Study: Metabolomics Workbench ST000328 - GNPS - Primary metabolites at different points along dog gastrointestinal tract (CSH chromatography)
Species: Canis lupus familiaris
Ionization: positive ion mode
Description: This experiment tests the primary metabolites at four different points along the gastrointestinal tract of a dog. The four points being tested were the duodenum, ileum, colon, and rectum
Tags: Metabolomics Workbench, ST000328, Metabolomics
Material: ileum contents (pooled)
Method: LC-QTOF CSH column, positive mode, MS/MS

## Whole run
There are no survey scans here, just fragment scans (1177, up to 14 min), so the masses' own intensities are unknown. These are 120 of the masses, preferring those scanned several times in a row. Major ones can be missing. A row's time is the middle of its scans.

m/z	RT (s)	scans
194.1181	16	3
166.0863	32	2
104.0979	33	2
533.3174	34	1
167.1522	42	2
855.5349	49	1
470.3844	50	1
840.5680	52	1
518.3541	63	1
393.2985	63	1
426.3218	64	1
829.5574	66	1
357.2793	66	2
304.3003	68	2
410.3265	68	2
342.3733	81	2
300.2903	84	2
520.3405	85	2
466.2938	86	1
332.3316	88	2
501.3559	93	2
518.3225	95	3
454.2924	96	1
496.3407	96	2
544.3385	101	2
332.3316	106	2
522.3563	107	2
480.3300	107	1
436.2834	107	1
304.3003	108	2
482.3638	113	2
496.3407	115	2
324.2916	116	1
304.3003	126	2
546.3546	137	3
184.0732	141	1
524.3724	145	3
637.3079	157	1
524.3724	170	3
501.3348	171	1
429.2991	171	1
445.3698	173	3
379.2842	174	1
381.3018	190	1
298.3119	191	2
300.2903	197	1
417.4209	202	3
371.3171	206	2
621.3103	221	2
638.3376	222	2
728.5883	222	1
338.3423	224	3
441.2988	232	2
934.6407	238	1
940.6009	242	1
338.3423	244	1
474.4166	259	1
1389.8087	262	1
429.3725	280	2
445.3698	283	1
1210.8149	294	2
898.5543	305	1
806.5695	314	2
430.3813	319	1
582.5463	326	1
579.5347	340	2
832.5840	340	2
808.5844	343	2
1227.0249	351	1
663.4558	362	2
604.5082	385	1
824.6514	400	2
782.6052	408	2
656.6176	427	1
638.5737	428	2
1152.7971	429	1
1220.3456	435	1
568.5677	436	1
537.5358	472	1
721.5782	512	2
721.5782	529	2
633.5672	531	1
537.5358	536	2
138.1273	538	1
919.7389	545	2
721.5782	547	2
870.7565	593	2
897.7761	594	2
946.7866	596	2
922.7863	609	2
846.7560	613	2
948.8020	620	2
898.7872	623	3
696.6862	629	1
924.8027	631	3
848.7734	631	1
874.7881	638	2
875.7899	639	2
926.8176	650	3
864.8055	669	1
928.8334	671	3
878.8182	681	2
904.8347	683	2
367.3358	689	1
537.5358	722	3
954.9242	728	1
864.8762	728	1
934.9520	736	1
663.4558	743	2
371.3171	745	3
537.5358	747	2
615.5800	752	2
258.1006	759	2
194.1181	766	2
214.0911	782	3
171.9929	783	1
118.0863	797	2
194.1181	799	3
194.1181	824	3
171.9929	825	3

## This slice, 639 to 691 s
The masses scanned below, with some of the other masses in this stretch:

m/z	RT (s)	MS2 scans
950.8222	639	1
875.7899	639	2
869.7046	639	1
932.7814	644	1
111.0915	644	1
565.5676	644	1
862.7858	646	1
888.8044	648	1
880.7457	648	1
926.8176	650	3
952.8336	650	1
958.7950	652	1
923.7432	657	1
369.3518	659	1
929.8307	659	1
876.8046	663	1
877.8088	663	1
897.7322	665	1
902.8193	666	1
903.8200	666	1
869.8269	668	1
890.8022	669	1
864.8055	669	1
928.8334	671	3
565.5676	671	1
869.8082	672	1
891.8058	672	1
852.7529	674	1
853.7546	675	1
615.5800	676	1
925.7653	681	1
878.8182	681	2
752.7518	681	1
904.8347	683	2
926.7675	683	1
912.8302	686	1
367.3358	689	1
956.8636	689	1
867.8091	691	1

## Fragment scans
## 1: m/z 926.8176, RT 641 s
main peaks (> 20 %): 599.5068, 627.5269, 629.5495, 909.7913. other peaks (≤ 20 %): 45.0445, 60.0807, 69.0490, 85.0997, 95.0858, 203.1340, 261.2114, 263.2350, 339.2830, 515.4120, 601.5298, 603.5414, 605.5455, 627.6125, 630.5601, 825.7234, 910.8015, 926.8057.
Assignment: Likely formula C59H104O6 ([M+NH4]+, ion C59H108NO6+). Class: Glycerolipids.
Assigned peaks: 95.0858 = C7H11+; 263.2350 = C18H31O+; 605.5455 = C39H73O4+; 629.5495 = C41H73O4+; 909.7913 = C59H105O6+ loss of NH3; 926.8057 = precursor

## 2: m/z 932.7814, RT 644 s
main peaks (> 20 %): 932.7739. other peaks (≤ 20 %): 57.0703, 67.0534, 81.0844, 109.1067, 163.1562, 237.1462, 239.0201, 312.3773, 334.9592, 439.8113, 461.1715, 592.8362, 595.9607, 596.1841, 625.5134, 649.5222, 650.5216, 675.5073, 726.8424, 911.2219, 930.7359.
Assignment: By mass alone: 67.0534 C5H7+, 57.0703 C4H9+. No confident formula. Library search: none.

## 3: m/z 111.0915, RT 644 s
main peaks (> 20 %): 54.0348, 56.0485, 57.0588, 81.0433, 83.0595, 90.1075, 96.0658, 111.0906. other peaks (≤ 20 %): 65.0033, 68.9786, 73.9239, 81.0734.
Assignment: Ion formula probably C6H11N2+. A better scan would help confirm this.

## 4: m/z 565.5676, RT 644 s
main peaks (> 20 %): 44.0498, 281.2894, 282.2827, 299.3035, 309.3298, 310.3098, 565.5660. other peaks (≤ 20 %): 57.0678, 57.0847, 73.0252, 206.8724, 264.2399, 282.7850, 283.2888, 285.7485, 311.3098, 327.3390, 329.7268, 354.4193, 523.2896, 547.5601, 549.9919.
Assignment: Ion formula probably C36H73N2O2+. This spectrum alone may not be enough to confirm it.

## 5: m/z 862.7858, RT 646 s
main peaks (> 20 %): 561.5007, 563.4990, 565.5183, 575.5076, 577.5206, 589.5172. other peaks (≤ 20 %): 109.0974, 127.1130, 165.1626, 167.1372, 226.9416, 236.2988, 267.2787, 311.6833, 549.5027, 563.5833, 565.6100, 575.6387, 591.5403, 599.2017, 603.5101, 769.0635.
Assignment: The ion is C54H104NO6+. Class: Glycerolipids.
Assigned peaks: 165.1626 = C12H21+; 563.4990 = C36H67O4+; 565.5183 = C36H69O4+; 589.5172 = C38H69O4+

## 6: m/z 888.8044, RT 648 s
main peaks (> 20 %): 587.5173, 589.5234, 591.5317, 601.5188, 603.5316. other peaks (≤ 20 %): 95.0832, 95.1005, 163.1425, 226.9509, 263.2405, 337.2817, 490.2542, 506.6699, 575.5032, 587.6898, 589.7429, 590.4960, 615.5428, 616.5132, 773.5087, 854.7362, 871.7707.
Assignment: The ion is C56H106NO6+. Class: Glycerolipids.
Assigned peaks: 575.5032 = C37H67O4+; 591.5317 = C38H71O4+; 601.5188 = C39H69O4+; 603.5316 = C39H71O4+; 871.7707 = C56H103O6+ loss of NH3

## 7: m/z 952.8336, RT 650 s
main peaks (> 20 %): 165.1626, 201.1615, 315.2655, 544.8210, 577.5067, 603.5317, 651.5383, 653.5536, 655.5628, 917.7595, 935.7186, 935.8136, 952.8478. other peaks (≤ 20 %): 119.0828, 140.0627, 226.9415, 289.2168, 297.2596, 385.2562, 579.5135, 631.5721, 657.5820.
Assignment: The ion is C61H110NO6+. Class: Glycerolipids.
Assigned peaks: 165.1626 = C12H21+; 385.2562 = C21H37O6+; 577.5067 = C36H67NO4+•; 579.5135 = C40H67O2+; 603.5317 = C39H71O4+; 651.5383 = C39H73NO6+•; 655.5628 = C43H75O4+; 657.5820 = C43H77O4+

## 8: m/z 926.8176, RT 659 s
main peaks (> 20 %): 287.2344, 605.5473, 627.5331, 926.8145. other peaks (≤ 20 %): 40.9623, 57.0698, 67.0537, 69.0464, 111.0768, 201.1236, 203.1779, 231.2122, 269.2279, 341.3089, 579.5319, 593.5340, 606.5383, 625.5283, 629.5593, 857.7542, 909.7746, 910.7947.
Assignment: [M+NH4]+ of TG 56:5, C59H104O6 (rule-based lipid annotation).
Assigned peaks: 57.0698 = C4H9+; 67.0537 = C5H7+; 203.1779 = C15H23+; 579.5319 = C37H71O4+; 605.5473 = C39H73O4+; 627.5331 = C41H71O4+; 857.7542 = C55H101O6+ loss of C4H7N; 926.8145 = precursor

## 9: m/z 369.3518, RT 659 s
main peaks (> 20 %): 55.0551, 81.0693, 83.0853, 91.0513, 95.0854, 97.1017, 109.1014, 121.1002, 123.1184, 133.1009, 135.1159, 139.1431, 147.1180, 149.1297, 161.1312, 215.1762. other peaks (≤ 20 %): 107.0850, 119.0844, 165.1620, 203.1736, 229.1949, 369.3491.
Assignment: The ion is C27H45+. Class: Steroids and steroid derivatives.
Assigned peaks: 81.0693 = C6H9+; 83.0853 = C6H11+; 95.0854 = C7H11+; 97.1017 = C7H13+; 107.0850 = C8H11+; 109.1014 = C8H13+; 119.0844 = C9H11+; 121.1002 = C9H13+; 133.1009 = C10H13+; 135.1159 = C10H15+; 161.1312 = C12H17+; 229.1949 = C17H25+; 369.3491 = precursor
Structure candidates, most likely first: Cholestan-3-One, CC(C)CCCC(C)C1CCC2C3CCC4CC(=O)CCC4(C)C3CCC12C as [M+H-H2O]+ (0.18); 5-beta-cholestan-3-beta,6-beta-diol, CC(C)CCCC(C)C1CCC2C3CC(O)C4CC(O)CCC4(C)C3CCC12C as [M+H-2H2O]+ (0.07); 5beta-cholestane-3alpha,7alpha-diol, CC(C)CCCC(C)C1CCC2C3C(O)CC4CC(O)CCC4(C)C3CCC12C as [M+H-2H2O]+ (0.06); 5alpha-Hydroxycholesterol, CC(C)CCCC(C)C1CCC2C3CCC4(O)CC(O)CCC4(C)C3CCC12C as [M+H-2H2O]+ (0.06); CC(C)CCCC(C)C1CCC2C3CCC4CC(O)CC(O)C4(C)C3CCC12C as [M+H-2H2O]+ (0.05); something else (0.58)

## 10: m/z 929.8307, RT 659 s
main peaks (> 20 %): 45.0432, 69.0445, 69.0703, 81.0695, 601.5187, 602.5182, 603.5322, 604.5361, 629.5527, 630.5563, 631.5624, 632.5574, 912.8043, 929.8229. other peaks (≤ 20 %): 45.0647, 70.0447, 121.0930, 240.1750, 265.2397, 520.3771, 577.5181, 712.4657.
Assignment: By mass alone: 81.0695 C6H9+, 69.0703 C5H9+, 69.0445 C3H5N2+. No confident formula. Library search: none.

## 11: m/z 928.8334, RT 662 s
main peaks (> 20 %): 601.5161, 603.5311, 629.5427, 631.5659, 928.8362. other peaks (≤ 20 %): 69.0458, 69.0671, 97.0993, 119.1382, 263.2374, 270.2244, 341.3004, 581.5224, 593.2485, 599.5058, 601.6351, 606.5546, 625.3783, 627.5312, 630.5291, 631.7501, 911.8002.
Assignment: [M+NH4]+ of TG 56:4, C59H106O6 (rule-based lipid annotation). Sum composition; the individual chains are not resolved.
Assigned peaks: 601.5161 = C39H69O4+; 603.5311 = C39H71O4+; 627.5312 = C41H71O4+; 631.5659 = C41H75O4+; 911.8002 = C59H107O6+ loss of NH3; 928.8362 = precursor

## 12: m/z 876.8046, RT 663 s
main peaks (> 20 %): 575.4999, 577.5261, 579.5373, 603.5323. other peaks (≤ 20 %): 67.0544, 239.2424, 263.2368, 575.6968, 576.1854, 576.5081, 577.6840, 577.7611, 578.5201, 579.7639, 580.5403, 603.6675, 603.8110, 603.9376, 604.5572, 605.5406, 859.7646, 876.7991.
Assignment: The ion is C55H106NO6+. Class: Glycerolipids. A better scan would help confirm this.
Assigned peaks: 263.2368 = C18H31O+; 575.4999 = C37H67O4+; 603.5323 = C39H71O4+; 876.7991 = precursor

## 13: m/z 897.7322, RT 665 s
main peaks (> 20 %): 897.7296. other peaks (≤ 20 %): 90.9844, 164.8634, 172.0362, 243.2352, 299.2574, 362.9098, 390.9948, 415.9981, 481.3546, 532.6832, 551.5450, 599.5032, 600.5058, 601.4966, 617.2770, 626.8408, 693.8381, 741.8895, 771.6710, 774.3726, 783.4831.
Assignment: Ion formula probably C55H102KO6+. Another ion of the same compound would help confirm this.

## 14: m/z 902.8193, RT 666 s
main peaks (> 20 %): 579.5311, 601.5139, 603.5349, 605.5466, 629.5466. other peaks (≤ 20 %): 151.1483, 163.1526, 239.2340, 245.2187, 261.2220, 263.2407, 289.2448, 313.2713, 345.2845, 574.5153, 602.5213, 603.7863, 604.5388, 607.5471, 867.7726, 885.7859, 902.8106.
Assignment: Lipid: TG 54:3 (C57H104O6, [M+NH4]+).
Assigned peaks: 151.1483 = C11H19+; 313.2713 = C19H37O3+; 574.5153 = C37H68NO3+; 579.5311 = C37H71O4+; 603.5349 = C39H71O4+; 605.5466 = C39H73O4+; 629.5466 = C41H73O4+; 885.7859 = C57H105O6+ loss of NH3; 902.8106 = precursor

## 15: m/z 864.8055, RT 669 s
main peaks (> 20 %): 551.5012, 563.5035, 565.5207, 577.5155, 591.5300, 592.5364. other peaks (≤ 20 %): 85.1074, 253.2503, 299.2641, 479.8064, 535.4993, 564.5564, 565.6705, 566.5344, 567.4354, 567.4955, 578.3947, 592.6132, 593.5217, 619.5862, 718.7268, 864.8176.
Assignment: [M+NH4]+ of TG 51:1, C54H102O6 (rule-based lipid annotation).
Assigned peaks: 551.5012 = C35H67O4+; 563.5035 = C36H67O4+; 567.4955 = C35H67O5+; 577.5155 = C37H69O4+; 591.5300 = C38H71O4+

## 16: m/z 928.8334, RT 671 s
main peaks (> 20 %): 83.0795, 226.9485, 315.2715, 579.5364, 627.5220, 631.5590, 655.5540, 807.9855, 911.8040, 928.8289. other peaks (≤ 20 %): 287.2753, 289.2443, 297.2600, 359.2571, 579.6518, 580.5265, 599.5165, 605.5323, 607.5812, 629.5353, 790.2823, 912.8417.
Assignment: The ion is C59H110NO6+. Class: Glycerolipids.
Assigned peaks: 359.2571 = C23H35O3+; 579.5364 = C40H69NO+•; 580.5265 = C36H70NO4+; 607.5812 = C43H75O+; 627.5220 = C40H69NO4+•; 629.5353 = C40H71NO4+•; 655.5540 = C42H73NO4+•; 911.8040 = C59H107O6+ loss of NH3; 928.8289 = precursor

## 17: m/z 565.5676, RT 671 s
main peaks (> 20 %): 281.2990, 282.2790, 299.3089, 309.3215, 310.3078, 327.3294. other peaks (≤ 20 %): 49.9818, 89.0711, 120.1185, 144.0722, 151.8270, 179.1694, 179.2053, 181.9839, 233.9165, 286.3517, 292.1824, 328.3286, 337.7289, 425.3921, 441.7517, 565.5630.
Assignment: Ion formula probably C36H73N2O2+. This spectrum alone may not be enough to confirm it. Some main peaks are unassigned, so the spectrum may be mixed.

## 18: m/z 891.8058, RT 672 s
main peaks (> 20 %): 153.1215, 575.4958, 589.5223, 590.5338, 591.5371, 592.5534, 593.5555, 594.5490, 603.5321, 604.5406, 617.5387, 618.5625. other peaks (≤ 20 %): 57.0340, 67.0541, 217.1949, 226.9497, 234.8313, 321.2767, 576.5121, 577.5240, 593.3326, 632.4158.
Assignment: By mass alone: 67.0541 C5H7+, 57.0340 C3H5O+. No confident formula. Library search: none.

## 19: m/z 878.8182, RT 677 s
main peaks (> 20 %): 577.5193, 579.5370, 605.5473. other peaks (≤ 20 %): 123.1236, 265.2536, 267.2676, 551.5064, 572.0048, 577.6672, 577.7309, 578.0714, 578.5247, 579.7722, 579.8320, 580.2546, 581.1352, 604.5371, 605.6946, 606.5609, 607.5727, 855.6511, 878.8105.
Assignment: C55H104O6, seen as [M+NH4]+: TG 52:1. Only the total of carbons and double bonds is known. Class: triacylglycerol.
Assigned peaks: 267.2676 = C18H35O+; 577.5193 = C37H69O4+; 605.5473 = C39H73O4+; 878.8105 = precursor

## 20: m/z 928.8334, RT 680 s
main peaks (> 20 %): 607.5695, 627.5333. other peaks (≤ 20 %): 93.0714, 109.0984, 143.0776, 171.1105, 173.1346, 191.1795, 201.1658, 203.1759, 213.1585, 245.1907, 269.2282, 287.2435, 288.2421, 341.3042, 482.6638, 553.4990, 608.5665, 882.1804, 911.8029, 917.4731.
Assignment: The ion is C59H110NO6+.

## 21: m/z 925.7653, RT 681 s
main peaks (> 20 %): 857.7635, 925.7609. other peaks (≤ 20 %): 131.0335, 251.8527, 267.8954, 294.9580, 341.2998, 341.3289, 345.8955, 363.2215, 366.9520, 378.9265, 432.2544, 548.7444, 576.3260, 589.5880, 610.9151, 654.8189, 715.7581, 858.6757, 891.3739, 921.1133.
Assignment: The ion is C57H106KO6+. Another ion of the same compound would help confirm this.

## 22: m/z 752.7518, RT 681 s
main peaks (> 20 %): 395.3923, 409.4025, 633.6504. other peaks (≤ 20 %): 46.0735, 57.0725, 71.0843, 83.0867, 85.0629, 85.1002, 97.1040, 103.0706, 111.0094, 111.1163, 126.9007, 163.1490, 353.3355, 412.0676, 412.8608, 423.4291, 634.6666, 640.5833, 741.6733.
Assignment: Likely formula C48H94O4 ([M+NH4]+, ion C48H98NO4+).
Assigned peaks: 71.0843 = C5H11+; 85.1002 = C6H13+; 111.1163 = C8H15+; 409.4025 = C27H53O2+; 633.6504 = C43H85O2+

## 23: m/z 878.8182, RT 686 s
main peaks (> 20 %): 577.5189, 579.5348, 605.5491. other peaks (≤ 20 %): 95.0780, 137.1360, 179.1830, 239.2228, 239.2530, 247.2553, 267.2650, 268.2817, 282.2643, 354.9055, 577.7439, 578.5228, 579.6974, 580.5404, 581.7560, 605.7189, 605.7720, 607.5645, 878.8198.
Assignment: Lipid: TG 52:1 (C55H104O6, [M+NH4]+). Only the total of carbons and double bonds is known.
Assigned peaks: 577.5189 = C37H69O4+; 579.5348 = C37H71O4+; 605.5491 = C39H73O4+; 607.5645 = C39H75O4+; 878.8198 = precursor

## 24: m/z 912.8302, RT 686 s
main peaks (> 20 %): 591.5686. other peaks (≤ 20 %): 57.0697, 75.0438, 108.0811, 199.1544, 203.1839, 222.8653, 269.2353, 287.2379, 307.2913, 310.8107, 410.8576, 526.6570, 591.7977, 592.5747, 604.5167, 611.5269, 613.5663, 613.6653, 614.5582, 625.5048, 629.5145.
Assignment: By mass alone: 108.0811 C7H10N+, 75.0438 C3H7O2+. No confident formula. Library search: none.

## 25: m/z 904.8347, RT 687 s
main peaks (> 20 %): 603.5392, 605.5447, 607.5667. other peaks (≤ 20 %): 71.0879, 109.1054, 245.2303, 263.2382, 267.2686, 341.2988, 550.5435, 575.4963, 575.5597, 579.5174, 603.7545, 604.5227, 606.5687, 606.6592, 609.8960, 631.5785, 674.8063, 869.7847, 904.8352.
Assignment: The ion is C57H110NO6+. Class: Glycerolipids.

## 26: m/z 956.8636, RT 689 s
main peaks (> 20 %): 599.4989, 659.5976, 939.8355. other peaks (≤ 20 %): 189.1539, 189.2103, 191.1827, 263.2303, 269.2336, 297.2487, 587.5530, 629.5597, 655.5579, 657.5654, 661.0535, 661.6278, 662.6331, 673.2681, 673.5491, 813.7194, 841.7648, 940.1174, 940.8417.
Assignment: [M+NH4]+ of TG 58:4, C61H110O6 (rule-based lipid annotation).
Assigned peaks: 599.4989 = C39H67O4+; 659.5976 = C43H79O4+; 662.6331 = C47H82O+•; 939.8355 = C61H111O6+ loss of NH3; 940.8417 = C61H112O6+•

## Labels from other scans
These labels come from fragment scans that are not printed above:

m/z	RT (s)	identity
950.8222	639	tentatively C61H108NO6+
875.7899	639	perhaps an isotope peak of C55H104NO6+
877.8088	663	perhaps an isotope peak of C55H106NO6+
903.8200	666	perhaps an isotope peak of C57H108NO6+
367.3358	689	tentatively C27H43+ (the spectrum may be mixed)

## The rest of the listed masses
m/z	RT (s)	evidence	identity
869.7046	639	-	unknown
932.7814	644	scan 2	unknown
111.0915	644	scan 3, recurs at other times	tentatively C6H11N2+ (perhaps background, or a peak's tail)
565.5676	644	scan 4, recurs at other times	tentatively C36H73N2O2+ (perhaps background, or a peak's tail)
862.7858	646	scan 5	C54H104NO6+
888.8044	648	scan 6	C56H106NO6+
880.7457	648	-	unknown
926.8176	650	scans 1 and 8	TG 56:5, C59H104O6 [M+NH4]+
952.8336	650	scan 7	C61H110NO6+
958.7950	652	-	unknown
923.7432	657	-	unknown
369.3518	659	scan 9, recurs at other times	C27H45+ (perhaps background, or a peak's tail)
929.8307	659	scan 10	unknown
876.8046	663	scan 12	probably C55H106NO6+
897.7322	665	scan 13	tentatively C55H102KO6+
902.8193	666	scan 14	TG 54:3, C57H104O6 [M+NH4]+
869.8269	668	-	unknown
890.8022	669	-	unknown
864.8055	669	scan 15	TG 51:1, C54H102O6 [M+NH4]+
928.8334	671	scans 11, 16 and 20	TG 56:4, C59H106O6 [M+NH4]+
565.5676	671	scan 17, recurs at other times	tentatively C36H73N2O2+ (the spectrum may be mixed) (perhaps background, or a peak's tail)
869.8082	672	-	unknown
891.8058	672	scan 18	unknown
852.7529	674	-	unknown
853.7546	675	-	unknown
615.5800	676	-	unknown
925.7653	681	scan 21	probably C57H106KO6+
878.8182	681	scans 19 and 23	putatively TG 52:1, C55H104O6 [M+NH4]+
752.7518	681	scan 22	probably C48H94O4 [M+NH4]+
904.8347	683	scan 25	C57H110NO6+
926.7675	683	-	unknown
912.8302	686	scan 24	unknown
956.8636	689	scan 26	TG 58:4, C61H110O6 [M+NH4]+
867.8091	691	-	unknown